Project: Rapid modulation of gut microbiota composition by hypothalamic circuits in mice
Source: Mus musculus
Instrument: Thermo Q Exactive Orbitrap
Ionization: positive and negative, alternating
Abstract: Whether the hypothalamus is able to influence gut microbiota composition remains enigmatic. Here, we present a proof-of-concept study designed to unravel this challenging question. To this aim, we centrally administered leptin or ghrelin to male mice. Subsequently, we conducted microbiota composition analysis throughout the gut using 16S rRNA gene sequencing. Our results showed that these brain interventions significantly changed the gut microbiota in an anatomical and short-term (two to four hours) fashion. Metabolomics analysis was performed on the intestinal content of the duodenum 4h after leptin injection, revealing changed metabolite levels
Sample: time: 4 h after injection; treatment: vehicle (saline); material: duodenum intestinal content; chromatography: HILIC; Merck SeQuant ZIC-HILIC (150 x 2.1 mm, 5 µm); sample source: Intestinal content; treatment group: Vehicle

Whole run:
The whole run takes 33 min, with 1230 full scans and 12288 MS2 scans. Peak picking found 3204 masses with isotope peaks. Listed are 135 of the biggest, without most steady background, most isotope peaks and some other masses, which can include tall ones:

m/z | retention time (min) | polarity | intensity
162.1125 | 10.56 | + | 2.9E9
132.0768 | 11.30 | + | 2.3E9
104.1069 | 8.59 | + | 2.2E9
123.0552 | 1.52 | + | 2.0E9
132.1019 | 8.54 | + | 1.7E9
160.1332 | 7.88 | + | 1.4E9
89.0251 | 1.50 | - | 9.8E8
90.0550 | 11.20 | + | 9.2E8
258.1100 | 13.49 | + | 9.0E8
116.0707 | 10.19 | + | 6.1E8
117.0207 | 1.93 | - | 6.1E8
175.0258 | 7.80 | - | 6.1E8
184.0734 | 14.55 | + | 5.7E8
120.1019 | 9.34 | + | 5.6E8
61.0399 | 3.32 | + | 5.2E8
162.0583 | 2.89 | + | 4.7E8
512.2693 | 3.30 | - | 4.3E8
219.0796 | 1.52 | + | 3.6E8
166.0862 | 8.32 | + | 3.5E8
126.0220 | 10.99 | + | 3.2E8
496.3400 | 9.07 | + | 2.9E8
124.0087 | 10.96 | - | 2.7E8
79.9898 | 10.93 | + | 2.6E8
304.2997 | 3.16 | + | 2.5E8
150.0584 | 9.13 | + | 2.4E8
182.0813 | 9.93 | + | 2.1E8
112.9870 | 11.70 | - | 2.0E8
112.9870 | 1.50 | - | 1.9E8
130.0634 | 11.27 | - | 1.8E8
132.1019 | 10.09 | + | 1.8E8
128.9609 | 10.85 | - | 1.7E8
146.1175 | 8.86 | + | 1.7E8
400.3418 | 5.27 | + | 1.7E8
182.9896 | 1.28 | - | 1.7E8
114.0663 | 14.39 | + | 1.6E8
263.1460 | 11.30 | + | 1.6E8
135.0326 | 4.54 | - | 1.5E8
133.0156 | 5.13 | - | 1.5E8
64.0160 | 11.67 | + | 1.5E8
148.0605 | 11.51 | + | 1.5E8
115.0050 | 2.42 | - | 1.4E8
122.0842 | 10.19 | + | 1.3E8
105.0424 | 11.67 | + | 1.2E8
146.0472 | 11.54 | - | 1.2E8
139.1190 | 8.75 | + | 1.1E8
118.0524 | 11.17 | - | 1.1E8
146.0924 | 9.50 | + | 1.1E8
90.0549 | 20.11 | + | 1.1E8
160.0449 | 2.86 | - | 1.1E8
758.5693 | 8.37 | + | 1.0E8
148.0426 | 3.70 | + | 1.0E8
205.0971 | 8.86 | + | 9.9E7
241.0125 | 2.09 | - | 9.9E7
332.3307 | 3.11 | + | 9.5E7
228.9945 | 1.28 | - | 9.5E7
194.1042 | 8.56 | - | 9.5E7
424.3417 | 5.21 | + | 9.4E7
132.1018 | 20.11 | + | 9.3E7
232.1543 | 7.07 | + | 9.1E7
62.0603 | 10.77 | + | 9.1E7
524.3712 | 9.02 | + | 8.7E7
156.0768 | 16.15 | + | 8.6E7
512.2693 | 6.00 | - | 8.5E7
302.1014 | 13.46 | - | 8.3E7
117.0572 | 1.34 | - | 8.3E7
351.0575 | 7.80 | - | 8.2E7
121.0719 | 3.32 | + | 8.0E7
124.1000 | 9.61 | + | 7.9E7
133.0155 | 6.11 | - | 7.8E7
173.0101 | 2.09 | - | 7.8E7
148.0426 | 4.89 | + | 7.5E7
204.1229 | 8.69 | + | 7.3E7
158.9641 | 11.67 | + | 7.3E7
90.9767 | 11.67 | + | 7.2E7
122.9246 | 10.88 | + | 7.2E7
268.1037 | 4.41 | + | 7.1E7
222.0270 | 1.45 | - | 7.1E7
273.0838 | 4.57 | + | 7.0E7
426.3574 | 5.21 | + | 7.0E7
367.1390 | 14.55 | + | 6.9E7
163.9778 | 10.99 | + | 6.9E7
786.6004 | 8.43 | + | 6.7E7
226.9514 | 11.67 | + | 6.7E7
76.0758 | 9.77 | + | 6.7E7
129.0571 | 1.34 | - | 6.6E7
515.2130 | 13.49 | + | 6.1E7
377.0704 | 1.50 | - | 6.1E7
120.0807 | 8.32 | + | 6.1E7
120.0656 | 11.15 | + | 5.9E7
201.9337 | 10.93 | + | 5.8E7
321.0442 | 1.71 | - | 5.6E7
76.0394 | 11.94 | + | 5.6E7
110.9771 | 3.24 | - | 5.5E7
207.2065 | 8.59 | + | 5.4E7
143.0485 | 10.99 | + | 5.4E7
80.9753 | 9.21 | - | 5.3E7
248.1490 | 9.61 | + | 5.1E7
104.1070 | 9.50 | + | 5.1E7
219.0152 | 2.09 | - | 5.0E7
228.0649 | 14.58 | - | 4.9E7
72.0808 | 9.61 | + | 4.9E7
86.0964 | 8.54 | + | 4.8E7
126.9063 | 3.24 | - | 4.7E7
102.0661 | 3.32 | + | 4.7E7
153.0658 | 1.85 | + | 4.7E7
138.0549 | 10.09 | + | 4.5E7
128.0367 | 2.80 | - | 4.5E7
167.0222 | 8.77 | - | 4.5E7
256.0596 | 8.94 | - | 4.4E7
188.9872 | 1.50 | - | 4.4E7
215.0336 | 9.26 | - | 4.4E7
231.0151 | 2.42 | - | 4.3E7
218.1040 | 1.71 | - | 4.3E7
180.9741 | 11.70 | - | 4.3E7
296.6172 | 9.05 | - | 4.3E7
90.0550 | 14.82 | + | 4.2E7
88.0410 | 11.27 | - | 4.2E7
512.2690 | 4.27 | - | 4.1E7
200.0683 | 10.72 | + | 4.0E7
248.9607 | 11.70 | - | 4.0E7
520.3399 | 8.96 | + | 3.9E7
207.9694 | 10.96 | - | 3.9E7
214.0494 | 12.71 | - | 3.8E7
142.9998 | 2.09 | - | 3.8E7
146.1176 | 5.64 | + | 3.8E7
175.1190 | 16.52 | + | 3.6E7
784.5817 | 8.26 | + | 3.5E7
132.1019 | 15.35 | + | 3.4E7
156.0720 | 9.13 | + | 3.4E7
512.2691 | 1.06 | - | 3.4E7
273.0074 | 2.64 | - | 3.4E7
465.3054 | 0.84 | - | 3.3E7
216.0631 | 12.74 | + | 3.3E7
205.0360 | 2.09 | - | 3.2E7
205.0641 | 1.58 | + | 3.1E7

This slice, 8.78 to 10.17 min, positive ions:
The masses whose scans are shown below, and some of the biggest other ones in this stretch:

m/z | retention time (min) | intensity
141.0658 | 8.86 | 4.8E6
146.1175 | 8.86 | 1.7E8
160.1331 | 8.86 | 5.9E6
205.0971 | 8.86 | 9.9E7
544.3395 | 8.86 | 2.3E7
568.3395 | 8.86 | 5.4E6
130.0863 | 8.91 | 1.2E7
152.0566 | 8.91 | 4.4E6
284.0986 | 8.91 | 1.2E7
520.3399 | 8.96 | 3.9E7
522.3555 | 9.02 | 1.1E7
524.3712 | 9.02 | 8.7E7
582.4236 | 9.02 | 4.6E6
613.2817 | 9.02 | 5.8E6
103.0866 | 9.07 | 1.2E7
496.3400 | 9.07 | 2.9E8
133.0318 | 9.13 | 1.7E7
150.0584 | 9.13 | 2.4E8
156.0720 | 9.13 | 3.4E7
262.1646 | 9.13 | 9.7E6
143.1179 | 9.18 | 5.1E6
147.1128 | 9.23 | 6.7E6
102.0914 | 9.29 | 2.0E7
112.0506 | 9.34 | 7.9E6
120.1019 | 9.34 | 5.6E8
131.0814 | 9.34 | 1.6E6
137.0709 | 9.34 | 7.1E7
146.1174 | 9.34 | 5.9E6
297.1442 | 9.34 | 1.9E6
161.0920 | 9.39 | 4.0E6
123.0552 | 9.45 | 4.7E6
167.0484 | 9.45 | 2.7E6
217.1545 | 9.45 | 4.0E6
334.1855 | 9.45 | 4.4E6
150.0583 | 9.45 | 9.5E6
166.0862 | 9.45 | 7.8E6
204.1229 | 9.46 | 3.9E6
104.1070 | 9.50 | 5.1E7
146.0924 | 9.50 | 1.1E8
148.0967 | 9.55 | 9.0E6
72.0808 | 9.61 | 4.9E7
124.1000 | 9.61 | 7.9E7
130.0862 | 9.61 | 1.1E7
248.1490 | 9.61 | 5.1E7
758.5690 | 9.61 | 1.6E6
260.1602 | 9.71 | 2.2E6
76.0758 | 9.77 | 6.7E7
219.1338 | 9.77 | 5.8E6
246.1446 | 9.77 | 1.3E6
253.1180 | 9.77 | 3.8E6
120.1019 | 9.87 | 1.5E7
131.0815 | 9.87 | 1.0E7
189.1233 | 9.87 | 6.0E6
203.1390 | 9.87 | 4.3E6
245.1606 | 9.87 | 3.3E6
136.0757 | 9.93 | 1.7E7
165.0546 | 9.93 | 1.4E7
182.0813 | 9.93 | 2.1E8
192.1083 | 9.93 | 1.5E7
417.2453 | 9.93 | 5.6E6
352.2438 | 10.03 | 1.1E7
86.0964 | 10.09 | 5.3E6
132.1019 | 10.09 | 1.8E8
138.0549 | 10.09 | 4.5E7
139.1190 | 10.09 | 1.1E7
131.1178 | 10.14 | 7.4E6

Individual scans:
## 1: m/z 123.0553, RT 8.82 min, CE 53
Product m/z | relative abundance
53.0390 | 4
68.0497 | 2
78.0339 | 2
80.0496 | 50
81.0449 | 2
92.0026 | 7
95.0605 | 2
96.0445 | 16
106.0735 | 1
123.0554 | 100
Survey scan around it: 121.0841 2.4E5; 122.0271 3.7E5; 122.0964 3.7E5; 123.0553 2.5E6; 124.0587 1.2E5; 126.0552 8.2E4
Level 2: Nicotinamide | C6H6N2O | [M+H]+ | NC(=O)c1cccnc1. Class: Organoheterocyclic compounds > Pyridines and derivatives.
Fragment ions:
123.0554 = C6H7N2O+ precursor
96.0445 = C5H6NO+ (HCN lost)
80.0496 = C5H6N+ (HNCO lost)
78.0339 = C5H4N+ (CH3NO lost)
68.0497 = C4H6N+ (C2HNO lost)
53.0390 = C4H5+ (C2H2N2O lost)

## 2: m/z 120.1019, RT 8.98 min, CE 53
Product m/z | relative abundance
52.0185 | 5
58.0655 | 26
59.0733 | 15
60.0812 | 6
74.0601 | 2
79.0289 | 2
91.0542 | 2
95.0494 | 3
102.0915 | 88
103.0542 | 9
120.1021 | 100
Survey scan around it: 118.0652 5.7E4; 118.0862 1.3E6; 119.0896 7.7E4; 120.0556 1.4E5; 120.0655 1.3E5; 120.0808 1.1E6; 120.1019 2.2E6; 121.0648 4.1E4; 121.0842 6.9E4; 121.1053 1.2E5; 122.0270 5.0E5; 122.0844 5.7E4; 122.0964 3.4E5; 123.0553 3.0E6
The ion is C5H14NO2+. Class: Organonitrogen compounds.
Chance of each structure for C5H13NO2 [M+H]+:
1-hydroxy-2-(trimethylazaniumyl)ethanolate, C[N+](C)(C)CC([O-])O, p=0.47
something else, p=0.53
Fragment ions:
120.1021 = C5H14NO2+ precursor
102.0915 = C5H12NO+ (H2O lost)
60.0812 = C3H10N+ (C2H4O2 lost)
58.0655 = C3H8N+ (C2H6O2 lost)

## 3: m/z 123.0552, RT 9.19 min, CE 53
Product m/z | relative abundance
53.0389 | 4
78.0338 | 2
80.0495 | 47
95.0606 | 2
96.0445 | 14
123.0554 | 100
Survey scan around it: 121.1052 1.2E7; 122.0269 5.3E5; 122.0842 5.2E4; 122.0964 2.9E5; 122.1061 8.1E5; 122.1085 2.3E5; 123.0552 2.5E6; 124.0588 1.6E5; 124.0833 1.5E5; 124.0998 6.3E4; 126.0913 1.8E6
C6H6N2O, seen as [M+H]+. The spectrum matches Nicotinamide, NC(=O)c1cccnc1 (MSI level 2). Regioisomers cannot be ruled out by MS2. (Pyridines and derivatives).
Fragment ions:
123.0554 = C6H7N2O+ precursor
96.0445 = C5H6NO+ (HCN lost)
80.0495 = C5H6N+ (HNCO lost)
78.0338 = C5H4N+ (CH3NO lost)
53.0389 = C4H5+ (C2H2N2O lost)

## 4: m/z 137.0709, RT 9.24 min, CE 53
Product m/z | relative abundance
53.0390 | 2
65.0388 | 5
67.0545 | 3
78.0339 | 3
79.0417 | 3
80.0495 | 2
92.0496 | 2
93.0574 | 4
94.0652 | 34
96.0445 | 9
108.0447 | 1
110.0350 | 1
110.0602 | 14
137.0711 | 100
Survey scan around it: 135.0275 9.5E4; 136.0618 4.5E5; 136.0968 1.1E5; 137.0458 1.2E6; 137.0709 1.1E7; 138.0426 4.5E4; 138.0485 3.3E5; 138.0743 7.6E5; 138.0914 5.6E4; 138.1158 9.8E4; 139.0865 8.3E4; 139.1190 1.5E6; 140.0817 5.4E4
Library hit: 1-Methylnicotinamide; C7H9N2O; [M]+; C[n+]1cccc(C(N)=O)c1. Belongs to Organoheterocyclic compounds > Pyridines and derivatives.
Fragment ions:
137.0711 = C7H9N2O+ precursor
110.0602 = C6H8NO+ (HCN lost)
108.0447 = C6H6NO+ (CH3N lost)
96.0445 = C5H6NO+ (C2H3N lost)
94.0652 = C6H8N+ (HNCO lost)
93.0574 = C6H7N+•
92.0496 = C6H6N+ (CH3NO lost)
80.0495 = C5H6N+ (C2H3NO lost)
78.0339 = C5H4N+ (C2H5NO lost)
67.0545 = C5H7+ (C2H2N2O lost)
65.0388 = C5H5+ (C2H4N2O lost)
53.0390 = C4H5+ (C3H4N2O lost)

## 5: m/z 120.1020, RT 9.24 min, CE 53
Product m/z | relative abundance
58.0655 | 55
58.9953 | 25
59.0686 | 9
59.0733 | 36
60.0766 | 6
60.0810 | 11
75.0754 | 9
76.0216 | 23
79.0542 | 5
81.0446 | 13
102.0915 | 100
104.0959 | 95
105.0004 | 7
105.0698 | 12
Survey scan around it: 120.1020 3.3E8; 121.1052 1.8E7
The ion is C5H14NO2+.

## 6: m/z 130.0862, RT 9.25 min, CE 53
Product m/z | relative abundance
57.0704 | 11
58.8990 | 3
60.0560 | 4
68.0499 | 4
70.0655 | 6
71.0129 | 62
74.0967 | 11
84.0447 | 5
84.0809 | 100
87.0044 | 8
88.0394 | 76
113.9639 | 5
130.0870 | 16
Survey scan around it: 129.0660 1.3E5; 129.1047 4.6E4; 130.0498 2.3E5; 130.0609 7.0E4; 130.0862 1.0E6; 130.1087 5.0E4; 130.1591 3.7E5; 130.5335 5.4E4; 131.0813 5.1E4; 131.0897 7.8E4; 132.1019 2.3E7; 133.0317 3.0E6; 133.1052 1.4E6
C6H12NO2+; most likely C6H11NO2 as [M+H]+. No structure assigned. Class: Carboxylic acids and derivatives.
Chance of each structure for C6H11NO2 [M+H]+:
Pipecolic acid, O=C(O)C1CCCCN1, p=0.33
2-iminohexanoic acid, CCCCC(=N)C(=O)O, p=0.04
something else, p=0.63
Fragment ions:
130.0870 = C6H12NO2+ precursor
88.0394 = C3H6NO2+ (C3H6 lost)
84.0809 = C5H10N+ (CH2O2 lost)
84.0447 = C4H6NO+ (C2H6O lost)
74.0967 = C4H12N+ (C2O2 lost)
71.0129 = C3H3O2+ (C3H9N lost)
70.0655 = C4H8N+ (C2H4O2 lost)
57.0704 = C4H9+ (C2H3NO2 lost)

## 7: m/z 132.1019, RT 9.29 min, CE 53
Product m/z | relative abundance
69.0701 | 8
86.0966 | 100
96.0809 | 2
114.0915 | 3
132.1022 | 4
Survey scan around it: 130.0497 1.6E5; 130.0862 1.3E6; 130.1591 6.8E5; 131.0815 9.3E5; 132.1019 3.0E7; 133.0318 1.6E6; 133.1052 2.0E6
The ion is C6H14NO2+. Class: Carboxylic acids and derivatives.
Fragment ions:
132.1022 = C6H14NO2+ precursor
86.0966 = C5H12N+ (CH2O2 lost)
69.0701 = C5H9+ (CH5NO2 lost)

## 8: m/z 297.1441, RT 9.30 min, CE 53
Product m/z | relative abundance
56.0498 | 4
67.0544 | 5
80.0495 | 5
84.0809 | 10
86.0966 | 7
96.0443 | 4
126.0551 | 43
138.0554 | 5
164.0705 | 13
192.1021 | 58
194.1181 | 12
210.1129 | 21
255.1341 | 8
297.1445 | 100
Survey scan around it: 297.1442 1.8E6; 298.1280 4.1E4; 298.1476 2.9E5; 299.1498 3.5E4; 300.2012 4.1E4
Best ion formula, uncertain: C14H21N2O5+. Class: Carboxylic acids and derivatives.
Chance of each structure for C14H20N2O5 [M+H]+:
CC(=O)NC(CCCCn1cc(O)c(=O)cc1C)C(=O)O (in silico), p=0.09
CC(=O)NC(CCCCn1ccc(=O)c(O)c1C)C(=O)O (in silico), p=0.07
something else, p=0.84
Fragment ions:
297.1445 = C14H21N2O5+ precursor
255.1341 = C12H19N2O4+ (C2H2O lost)
210.1129 = C11H16NO3+ (C3H5NO2 lost)
194.1181 = C11H16NO2+
192.1021 = C11H14NO2+
164.0705 = C9H10NO2+
138.0554 = C7H8NO2+
126.0551 = C6H8NO2+
96.0443 = C5H6NO+
86.0966 = C5H12N+
84.0809 = C5H10N+
80.0495 = C5H6N+
67.0544 = C5H7+
56.0498 = C3H6N+

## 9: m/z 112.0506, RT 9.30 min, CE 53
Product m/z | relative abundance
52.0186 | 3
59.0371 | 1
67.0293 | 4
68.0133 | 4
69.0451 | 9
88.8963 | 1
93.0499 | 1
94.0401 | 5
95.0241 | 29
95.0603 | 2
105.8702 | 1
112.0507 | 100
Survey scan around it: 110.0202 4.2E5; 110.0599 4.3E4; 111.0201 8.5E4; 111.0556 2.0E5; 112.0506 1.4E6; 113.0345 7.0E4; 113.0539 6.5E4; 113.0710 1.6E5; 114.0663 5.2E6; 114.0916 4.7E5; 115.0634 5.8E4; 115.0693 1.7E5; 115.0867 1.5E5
[M+H]+, C4H5N3O, c1(N)ccnc(=O)[nH]1, Cytosine [level 2] Regioisomers cannot be ruled out by MS2. (Organoheterocyclic compounds > Diazines).
Fragment ions:
112.0507 = C4H6N3O+ precursor
95.0241 = C4H3N2O+ (NH3 lost)
94.0401 = C4H4N3+ (H2O lost)
69.0451 = C3H5N2+ (HNCO lost)
68.0133 = C3H2NO+ (CH4N2 lost)
67.0293 = C3H3N2+ (CH3NO lost)
52.0186 = C3H2N+ (CH4N2O lost)

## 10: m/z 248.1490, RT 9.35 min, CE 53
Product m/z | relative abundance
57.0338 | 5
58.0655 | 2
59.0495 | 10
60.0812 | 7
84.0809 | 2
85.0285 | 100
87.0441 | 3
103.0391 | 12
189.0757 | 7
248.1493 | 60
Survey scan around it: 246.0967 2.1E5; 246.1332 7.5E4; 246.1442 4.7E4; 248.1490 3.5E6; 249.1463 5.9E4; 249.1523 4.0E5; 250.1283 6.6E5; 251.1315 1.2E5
[M+H]+ of CAR 4:0;O, C11H21NO5; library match, given at the level the spectrum supports. The places of the oxygens and of any double bond are not determined. Compound class: acylcarnitine.
Fragment ions:
248.1493 = C11H22NO5+ precursor
189.0757 = C8H13O5+ (C3H9N lost)
103.0391 = C4H7O3+
85.0285 = C4H5O2+
60.0812 = C3H10N+

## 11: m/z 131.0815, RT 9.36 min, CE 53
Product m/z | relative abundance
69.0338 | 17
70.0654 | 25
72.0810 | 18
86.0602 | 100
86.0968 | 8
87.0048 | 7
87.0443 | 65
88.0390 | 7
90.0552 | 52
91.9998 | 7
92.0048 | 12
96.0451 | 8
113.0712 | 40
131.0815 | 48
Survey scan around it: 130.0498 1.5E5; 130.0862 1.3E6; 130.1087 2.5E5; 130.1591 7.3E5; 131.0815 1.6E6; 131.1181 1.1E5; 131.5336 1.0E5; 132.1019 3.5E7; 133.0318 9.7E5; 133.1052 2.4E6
The ion is C5H11N2O2+.
Fragment ions:
131.0815 = C5H11N2O2+ precursor
113.0712 = C5H9N2O+ (H2O lost)
96.0451 = C5H6NO+ (H2O + NH3 lost)
90.0552 = C3H8NO2+ (C2H3N lost)
88.0390 = C3H6NO2+ (C2H5N lost)
87.0443 = C4H7O2+ (CH4N2 lost)
86.0602 = C4H8NO+ (CH3NO lost)
72.0810 = C4H10N+ (CHNO2 lost)
70.0654 = C4H8N+ (CH3NO2 lost)
69.0338 = C4H5O+ (CH6N2O lost)

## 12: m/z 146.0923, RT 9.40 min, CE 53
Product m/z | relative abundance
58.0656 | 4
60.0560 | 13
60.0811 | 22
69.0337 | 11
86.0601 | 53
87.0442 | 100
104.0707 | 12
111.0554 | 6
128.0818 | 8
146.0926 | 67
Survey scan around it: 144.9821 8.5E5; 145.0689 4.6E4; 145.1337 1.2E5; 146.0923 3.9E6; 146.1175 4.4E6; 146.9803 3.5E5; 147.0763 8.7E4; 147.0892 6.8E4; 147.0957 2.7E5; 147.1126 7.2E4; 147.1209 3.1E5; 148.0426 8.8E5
Neutral formula C5H11N3O2 ([M+H]+); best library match 4-guanidinobutanoic acid, SMILES NC(N)=NCCCC(=O)O. Belongs to Carboxylic acids and derivatives.
Fragment ions:
146.0926 = C5H12N3O2+ precursor
128.0818 = C5H10N3O+ (H2O lost)
111.0554 = C5H7N2O+ (H2O + NH3 lost)
104.0707 = C4H10NO2+ (CH2N2 lost)
87.0442 = C4H7O2+ (piece *CCCC(=O)O)
86.0601 = C4H8NO+ (CH4N2O lost)
69.0337 = C4H5O+ (CH7N3O lost)
60.0811 = C3H10N+ (C2H2N2O2 lost)

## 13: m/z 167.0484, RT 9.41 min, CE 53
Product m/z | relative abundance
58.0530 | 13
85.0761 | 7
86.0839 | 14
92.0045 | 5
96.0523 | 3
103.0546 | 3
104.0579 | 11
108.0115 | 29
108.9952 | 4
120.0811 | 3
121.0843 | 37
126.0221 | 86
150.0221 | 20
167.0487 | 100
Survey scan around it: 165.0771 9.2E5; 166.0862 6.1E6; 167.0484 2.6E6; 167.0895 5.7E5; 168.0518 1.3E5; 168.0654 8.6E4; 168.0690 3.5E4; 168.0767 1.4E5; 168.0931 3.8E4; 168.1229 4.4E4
The ion is C4H11N2O3S+. Class: Organic sulfonic acids and derivatives.
Fragment ions:
167.0487 = C4H11N2O3S+ precursor
150.0221 = C4H8NO3S+ (NH3 lost)
126.0221 = C2H8NO3S+ (C2H3N lost)
108.9952 = C2H5O3S+ (C2H6N2 lost)
108.0115 = C2H6NO2S+ (C2H5NO lost)
85.0761 = C4H9N2+ (H2O3S lost)

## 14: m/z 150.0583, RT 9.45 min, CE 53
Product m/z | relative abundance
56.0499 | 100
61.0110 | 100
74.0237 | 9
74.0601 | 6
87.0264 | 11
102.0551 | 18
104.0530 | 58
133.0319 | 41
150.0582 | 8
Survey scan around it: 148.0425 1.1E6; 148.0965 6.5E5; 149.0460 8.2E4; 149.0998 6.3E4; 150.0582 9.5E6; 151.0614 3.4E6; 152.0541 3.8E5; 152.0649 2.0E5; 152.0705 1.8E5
Neutral formula C5H11NO2S ([M+H]+); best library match Methionine, SMILES CSCCC(N)C(=O)O. Belongs to Carboxylic acids and derivatives.
Fragment ions:
150.0582 = C5H12NO2S+ precursor
133.0319 = C5H9O2S+ (NH3 lost)
104.0530 = C4H10NS+ (CH2O2 lost)
102.0551 = C4H8NO2+ (CH4S lost)
87.0264 = C4H7S+ (CH5NO2 lost)
74.0601 = C3H8NO+ (C2H4OS lost)
74.0237 = C2H4NO2+ (C3H8S lost)
61.0110 = C2H5S+ (C3H7NO2 lost)
56.0499 = C3H6N+ (C2H6O2S lost)

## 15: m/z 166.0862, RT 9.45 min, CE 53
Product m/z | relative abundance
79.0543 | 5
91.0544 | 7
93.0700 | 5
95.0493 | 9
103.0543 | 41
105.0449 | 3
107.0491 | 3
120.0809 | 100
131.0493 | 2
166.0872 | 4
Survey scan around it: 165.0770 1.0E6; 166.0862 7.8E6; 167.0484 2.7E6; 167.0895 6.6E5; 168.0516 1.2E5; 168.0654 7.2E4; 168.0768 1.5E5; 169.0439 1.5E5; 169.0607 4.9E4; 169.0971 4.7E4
Putatively Phenylalanine (C9H11NO2, [M+H]+): NC(Cc1ccccc1)C(=O)O Regioisomers cannot be ruled out by MS2. Class: Carboxylic acids and derivatives.
Fragment ions:
166.0872 = C9H12NO2+ precursor
120.0809 = C8H10N+ phenylalanine immonium
107.0491 = C7H7O+ (C2H5NO lost)
103.0543 = C8H7+ (CH5NO2 lost)
95.0493 = C6H7O+ (C3H5NO lost)
93.0700 = C7H9+ (piece *Cc1ccccc1)
91.0544 = C7H7+ benzyl/tropylium
79.0543 = C6H7+ (piece *c1ccccc1)

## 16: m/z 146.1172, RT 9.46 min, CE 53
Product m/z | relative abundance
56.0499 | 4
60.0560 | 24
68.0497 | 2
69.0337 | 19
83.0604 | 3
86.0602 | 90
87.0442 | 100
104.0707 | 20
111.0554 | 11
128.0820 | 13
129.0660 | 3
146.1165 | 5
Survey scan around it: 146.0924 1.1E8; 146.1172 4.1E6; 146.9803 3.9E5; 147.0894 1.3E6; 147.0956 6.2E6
The ion is C7H16NO2+.
Fragment ions:
146.1165 = C7H16NO2+ precursor
104.0707 = C4H10NO2+ (C3H6 lost)
87.0442 = C4H7O2+ (C3H9N lost)
86.0602 = C4H8NO+ (C3H8O lost)
69.0337 = C4H5O+

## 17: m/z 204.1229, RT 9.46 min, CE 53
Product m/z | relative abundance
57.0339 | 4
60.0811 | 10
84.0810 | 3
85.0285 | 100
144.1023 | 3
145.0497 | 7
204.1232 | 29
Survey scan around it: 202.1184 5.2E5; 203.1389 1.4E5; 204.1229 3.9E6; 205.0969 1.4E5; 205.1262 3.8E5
Putatively Acetylcarnitine (C9H17NO4, [M+H]+): C(=O)([O-])CC(C[N+](C)(C)C)OC(C)=O Isomers are not excluded. Class: Lipids and lipid-like molecules > Fatty Acyls.
Fragment ions:
204.1232 = C9H18NO4+ precursor
145.0497 = C6H9O4+ (C3H9N lost)
144.1023 = C7H14NO2+ (C2H4O2 lost)
85.0285 = C4H5O2+ acylcarnitine marker
84.0810 = C5H10N+
60.0811 = C3H10N+ protonated trimethylamine
57.0339 = C3H5O+

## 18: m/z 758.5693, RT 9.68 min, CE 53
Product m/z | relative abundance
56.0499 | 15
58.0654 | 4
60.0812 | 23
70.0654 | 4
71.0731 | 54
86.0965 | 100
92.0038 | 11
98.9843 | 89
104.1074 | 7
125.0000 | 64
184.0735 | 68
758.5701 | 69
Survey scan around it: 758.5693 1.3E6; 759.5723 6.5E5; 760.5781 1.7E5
phosphatidylcholine; PC 34:2; C42H80NO8P; [M+H]+. Only the total of carbons and double bonds is known.
Fragment ions:
758.5701 = C42H81NO8P+ precursor
184.0735 = C5H15NO4P+
125.0000 = C2H6O4P+
104.1074 = C5H14NO+
98.9843 = H4O4P+
86.0965 = C5H12N+
60.0812 = C3H10N+
56.0499 = C3H6N+

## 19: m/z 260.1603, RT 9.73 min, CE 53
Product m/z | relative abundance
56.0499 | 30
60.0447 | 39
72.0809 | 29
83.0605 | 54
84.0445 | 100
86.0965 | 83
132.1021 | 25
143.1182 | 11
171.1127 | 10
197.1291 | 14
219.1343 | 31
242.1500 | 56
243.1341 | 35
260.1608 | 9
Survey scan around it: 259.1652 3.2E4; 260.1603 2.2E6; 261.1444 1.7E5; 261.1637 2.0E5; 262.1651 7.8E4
The ion is C11H22N3O4+. Class: Carboxylic acids and derivatives.
Fragment ions:
260.1608 = C11H22N3O4+ precursor
243.1341 = C11H19N2O4+ (NH3 lost)
242.1500 = C11H20N3O3+ (H2O lost)
219.1343 = C9H19N2O4+ (C2H3N lost)
197.1291 = C10H17N2O2+ (CH5NO2 lost)
171.1127 = C8H15N2O2+ (C3H7NO2 lost)
143.1182 = C7H15N2O+
132.1021 = C6H14NO2+
86.0965 = C5H12N+
84.0445 = C4H6NO+
83.0605 = C4H7N2+
72.0809 = C4H10N+
60.0447 = C2H6NO+
56.0499 = C3H6N+

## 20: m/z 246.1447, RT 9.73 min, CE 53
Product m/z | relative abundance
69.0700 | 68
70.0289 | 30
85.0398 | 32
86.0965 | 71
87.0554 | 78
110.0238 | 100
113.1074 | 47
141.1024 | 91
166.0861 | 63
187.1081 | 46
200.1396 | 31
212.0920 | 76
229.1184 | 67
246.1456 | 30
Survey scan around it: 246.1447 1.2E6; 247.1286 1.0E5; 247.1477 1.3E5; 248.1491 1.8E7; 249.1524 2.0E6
C10H20N3O4+; most likely C10H19N3O4 as [M+H]+. No structure assigned. Class: Carboxylic acids and derivatives.
Chance of each structure for C10H19N3O4 [M+H]+:
Asparaginyl-Isoleucine, CCC(C)C(NC(=O)C(N)CC(N)=O)C(=O)O, p=0.18
Asn-Leu, CC(C)CC(NC(=O)C(N)CC(N)=O)C(=O)O, p=0.04
something else, p=0.78
Fragment ions:
246.1456 = C10H20N3O4+ precursor
229.1184 = C10H17N2O4+ (NH3 lost)
200.1396 = C9H18N3O2+ (CH2O2 lost)
187.1081 = C8H15N2O3+ (C2H5NO lost)
166.0861 = C9H12NO2+
141.1024 = C7H13N2O+
113.1074 = C6H13N2+
110.0238 = C5H4NO2+
87.0554 = C3H7N2O+
86.0965 = C5H12N+
85.0398 = C3H5N2O+
70.0289 = C3H4NO+
69.0700 = C5H9+

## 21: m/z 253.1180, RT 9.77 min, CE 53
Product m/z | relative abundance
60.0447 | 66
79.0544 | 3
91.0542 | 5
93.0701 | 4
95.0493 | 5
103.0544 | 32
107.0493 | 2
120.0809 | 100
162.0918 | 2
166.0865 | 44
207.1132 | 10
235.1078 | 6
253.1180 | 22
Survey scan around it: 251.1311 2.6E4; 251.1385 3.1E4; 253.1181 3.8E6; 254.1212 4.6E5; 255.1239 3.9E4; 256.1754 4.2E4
Formula C12H16N2O4, ion [M+H]+. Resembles Ser-phe (NC(CO)C(=O)NC(Cc1ccccc1)C(=O)O) but not peak for peak; possibly an isomer. (Organic acids and derivatives > Carboxylic acids and derivatives).
Fragment ions:
253.1180 = C12H17N2O4+ precursor
235.1078 = C12H15N2O3+ (H2O lost)
207.1132 = C11H15N2O2+ (CH2O2 lost)
166.0865 = C9H12NO2+ (C3H5NO2 lost)
162.0918 = C10H12NO+ (C2H5NO3 lost)
120.0809 = C8H10N+
60.0447 = C2H6NO+

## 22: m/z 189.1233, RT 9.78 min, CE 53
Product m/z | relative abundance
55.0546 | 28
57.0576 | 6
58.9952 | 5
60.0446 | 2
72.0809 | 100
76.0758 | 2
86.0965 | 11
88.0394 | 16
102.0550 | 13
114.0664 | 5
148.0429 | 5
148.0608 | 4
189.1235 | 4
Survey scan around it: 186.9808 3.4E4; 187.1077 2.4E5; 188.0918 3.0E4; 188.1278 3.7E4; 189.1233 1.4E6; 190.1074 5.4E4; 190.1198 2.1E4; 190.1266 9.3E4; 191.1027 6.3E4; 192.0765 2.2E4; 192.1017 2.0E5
C8H17N2O3+; most likely C8H16N2O3 as [M+H]+. No structure assigned.
Chance of each structure for C8H16N2O3 [M+H]+:
Val-L-Ala, CC(NC(=O)C(N)C(C)C)C(=O)O, p=0.28
something else, p=0.72
Fragment ions:
189.1235 = C8H17N2O3+ precursor
102.0550 = C4H8NO2+ (C4H9NO lost)
88.0394 = C3H6NO2+
86.0965 = C5H12N+
72.0809 = C4H10N+
55.0546 = C4H7+

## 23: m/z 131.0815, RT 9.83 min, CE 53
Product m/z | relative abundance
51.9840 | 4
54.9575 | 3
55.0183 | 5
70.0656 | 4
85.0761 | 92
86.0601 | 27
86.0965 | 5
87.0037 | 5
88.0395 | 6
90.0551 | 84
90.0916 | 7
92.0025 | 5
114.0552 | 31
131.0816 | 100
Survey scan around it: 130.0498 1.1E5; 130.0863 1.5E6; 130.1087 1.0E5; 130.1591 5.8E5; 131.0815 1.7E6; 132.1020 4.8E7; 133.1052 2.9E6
The ion is C5H11N2O2+. Class: Carboxylic acids and derivatives.
Fragment ions:
131.0816 = C5H11N2O2+ precursor
114.0552 = C5H8NO2+ (NH3 lost)
90.0551 = C3H8NO2+ (C2H3N lost)
88.0395 = C3H6NO2+ (C2H5N lost)
86.0601 = C4H8NO+ (CH3NO lost)
85.0761 = C4H9N2+ (CH2O2 lost)
70.0656 = C4H8N+ (CH3NO2 lost)
55.0183 = C3H3O+ (C2H8N2O lost)

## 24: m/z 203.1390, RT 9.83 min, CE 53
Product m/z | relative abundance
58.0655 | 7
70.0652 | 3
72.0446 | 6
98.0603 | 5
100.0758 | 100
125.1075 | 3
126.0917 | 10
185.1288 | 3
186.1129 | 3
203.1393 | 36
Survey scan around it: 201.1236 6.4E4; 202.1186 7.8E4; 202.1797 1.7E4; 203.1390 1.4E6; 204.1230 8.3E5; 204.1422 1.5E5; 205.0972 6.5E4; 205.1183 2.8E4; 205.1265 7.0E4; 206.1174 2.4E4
The ion is C9H19N2O3+. Class: Carboxylic acids and derivatives.
Fragment ions:
203.1393 = C9H19N2O3+ precursor
126.0917 = C7H12NO+ (C2H7NO2 lost)
100.0758 = C5H10NO+
98.0603 = C5H8NO+
72.0446 = C3H6NO+
58.0655 = C3H8N+

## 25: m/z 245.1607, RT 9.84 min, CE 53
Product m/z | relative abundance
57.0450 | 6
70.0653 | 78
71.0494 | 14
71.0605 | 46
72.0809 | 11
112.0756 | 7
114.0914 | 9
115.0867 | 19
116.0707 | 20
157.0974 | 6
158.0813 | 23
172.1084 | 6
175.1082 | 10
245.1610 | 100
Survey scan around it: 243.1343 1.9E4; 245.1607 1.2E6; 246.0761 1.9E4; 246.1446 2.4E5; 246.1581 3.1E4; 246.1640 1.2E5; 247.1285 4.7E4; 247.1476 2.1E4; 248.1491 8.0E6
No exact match. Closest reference: Symmetric dimethylarginine, CN=C(NC)NCCCC(N)C(=O)O ([M+H]+ 203.1503), shifted by +42.0106 (+C2H2O). 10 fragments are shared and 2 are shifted. So [M+H]+ of C10H20N4O3. Probably an acetyl group added; the site is not known. The link is tentative.
Fragment ions:
245.1610 = C10H21N4O3+ precursor
175.1082 = C7H15N2O3+ (C3H6N2 lost)
172.1084 = C7H14N3O2+ (C3H7NO lost)
158.0813 = C7H12NO3+ (C3H9N3 lost)
157.0974 = C7H13N2O2+ (C3H8N2O lost)
116.0707 = C5H10NO2+
115.0867 = C5H11N2O+
114.0914 = C6H12NO+
112.0756 = C6H10NO+
72.0809 = C4H10N+
71.0605 = C3H7N2+
71.0494 = C4H7O+
70.0653 = C4H8N+
57.0450 = C2H5N2+

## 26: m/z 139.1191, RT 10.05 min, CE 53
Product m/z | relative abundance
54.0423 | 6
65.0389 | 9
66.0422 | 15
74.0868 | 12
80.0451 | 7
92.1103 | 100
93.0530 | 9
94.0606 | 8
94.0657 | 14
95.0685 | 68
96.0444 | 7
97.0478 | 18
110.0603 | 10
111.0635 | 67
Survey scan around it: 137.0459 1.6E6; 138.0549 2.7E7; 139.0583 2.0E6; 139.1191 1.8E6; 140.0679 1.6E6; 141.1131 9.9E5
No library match. No confident formula. The spectrum may be mixed.

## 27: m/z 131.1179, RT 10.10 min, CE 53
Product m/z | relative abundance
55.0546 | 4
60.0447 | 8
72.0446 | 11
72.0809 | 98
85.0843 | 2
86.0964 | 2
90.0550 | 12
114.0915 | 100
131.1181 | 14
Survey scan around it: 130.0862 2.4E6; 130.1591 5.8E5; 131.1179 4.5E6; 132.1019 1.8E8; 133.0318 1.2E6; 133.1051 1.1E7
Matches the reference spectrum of N-acetylputrescine. Formula C6H14N2O, ion [M+H]+, structure CC(=O)NCCCCN. Stereochemistry is not determined. Class: Carboximidic acids and derivatives.
Fragment ions:
131.1181 = C6H15N2O+ precursor
114.0915 = C6H12NO+ (NH3 lost)
72.0809 = C4H10N+ (piece *CCCCN)
72.0446 = C3H6NO+ (C3H9N lost)
60.0447 = C2H6NO+ (C4H9N lost)
55.0546 = C4H7+ (C2H8N2O lost)

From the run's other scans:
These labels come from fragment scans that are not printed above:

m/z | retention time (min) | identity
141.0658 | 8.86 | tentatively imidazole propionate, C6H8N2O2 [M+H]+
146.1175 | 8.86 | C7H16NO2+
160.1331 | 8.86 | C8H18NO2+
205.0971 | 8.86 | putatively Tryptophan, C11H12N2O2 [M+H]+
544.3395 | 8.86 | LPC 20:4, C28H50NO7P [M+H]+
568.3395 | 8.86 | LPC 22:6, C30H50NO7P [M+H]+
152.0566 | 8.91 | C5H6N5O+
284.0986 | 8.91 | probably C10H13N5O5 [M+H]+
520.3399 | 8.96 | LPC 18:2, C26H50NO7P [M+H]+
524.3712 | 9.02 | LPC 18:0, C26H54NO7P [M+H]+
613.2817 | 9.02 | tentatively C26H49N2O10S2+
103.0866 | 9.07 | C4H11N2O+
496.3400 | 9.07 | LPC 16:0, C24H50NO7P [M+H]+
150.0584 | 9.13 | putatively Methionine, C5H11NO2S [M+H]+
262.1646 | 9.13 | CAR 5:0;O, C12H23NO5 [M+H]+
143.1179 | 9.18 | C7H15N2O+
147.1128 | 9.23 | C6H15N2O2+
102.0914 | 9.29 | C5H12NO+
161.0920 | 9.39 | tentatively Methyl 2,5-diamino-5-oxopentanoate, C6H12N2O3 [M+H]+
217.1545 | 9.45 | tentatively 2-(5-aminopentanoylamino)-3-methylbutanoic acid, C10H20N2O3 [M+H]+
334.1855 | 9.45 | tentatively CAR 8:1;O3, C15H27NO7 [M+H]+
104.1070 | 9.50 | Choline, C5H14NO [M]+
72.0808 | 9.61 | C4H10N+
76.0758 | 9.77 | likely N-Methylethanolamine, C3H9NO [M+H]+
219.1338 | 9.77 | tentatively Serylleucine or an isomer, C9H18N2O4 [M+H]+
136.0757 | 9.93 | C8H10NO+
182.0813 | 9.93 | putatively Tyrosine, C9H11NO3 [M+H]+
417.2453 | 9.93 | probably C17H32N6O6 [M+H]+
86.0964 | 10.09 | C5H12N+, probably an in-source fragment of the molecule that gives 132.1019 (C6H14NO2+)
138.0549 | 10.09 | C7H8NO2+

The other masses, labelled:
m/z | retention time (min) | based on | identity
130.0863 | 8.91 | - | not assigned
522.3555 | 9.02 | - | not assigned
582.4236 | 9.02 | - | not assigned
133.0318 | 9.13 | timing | probably [M+H-NH3]+ of the molecule that gives 150.0584 (putatively Methionine)
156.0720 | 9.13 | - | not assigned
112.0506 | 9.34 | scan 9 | putatively Cytosine, C4H5N3O [M+H]+
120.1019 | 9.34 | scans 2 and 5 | C5H14NO2+
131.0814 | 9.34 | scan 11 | C5H11N2O2+
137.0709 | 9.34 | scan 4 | putatively 1-Methylnicotinamide, C7H9N2O [M]+
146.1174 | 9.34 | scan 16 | C7H16NO2+
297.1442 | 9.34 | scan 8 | tentatively C14H21N2O5+
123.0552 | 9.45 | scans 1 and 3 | putatively Nicotinamide, C6H6N2O [M+H]+
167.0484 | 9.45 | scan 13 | C4H11N2O3S+
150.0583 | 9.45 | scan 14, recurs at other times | putatively Methionine, C5H11NO2S [M+H]+ (perhaps background, or a peak's tail)
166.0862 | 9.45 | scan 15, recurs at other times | putatively Phenylalanine, C9H11NO2 [M+H]+ (perhaps background, or a peak's tail)
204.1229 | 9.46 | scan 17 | putatively Acetylcarnitine, C9H17NO4 [M+H]+
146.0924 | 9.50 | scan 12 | putatively 4-guanidinobutanoic acid, C5H11N3O2 [M+H]+
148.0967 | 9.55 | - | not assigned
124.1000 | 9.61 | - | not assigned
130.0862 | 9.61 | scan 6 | probably C6H11NO2 [M+H]+
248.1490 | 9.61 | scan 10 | putatively CAR 4:0;O, C11H21NO5 [M+H]+
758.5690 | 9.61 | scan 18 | PC 34:2, C42H80NO8P [M+H]+
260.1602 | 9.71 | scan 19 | C11H22N3O4+
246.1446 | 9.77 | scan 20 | probably C10H19N3O4 [M+H]+
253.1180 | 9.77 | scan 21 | tentatively Ser-phe or an isomer, C12H16N2O4 [M+H]+
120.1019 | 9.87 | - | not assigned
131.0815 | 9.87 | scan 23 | C5H11N2O2+
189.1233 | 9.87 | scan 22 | probably C8H16N2O3 [M+H]+
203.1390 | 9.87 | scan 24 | C9H19N2O3+
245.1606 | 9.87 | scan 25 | probably C10H20N4O3 [M+H]+
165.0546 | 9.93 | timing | probably [M+H-NH3]+ of the molecule that gives 182.0813 (putatively Tyrosine)
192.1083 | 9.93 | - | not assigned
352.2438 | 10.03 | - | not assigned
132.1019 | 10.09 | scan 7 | C6H14NO2+
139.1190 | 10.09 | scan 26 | not assigned
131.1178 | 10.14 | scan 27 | putatively N-acetylputrescine, C6H14N2O [M+H]+

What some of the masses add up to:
- At 9.13 min, 2 masses probably come from one molecule, putatively Methionine (C5H11NO2S): 150.0584 [M+H]+ and 133.0318 [M+H-NH3]+.
- At 9.93 min, 2 masses probably come from one molecule, putatively Tyrosine (C9H11NO3): 182.0813 [M+H]+ and 165.0546 [M+H-NH3]+.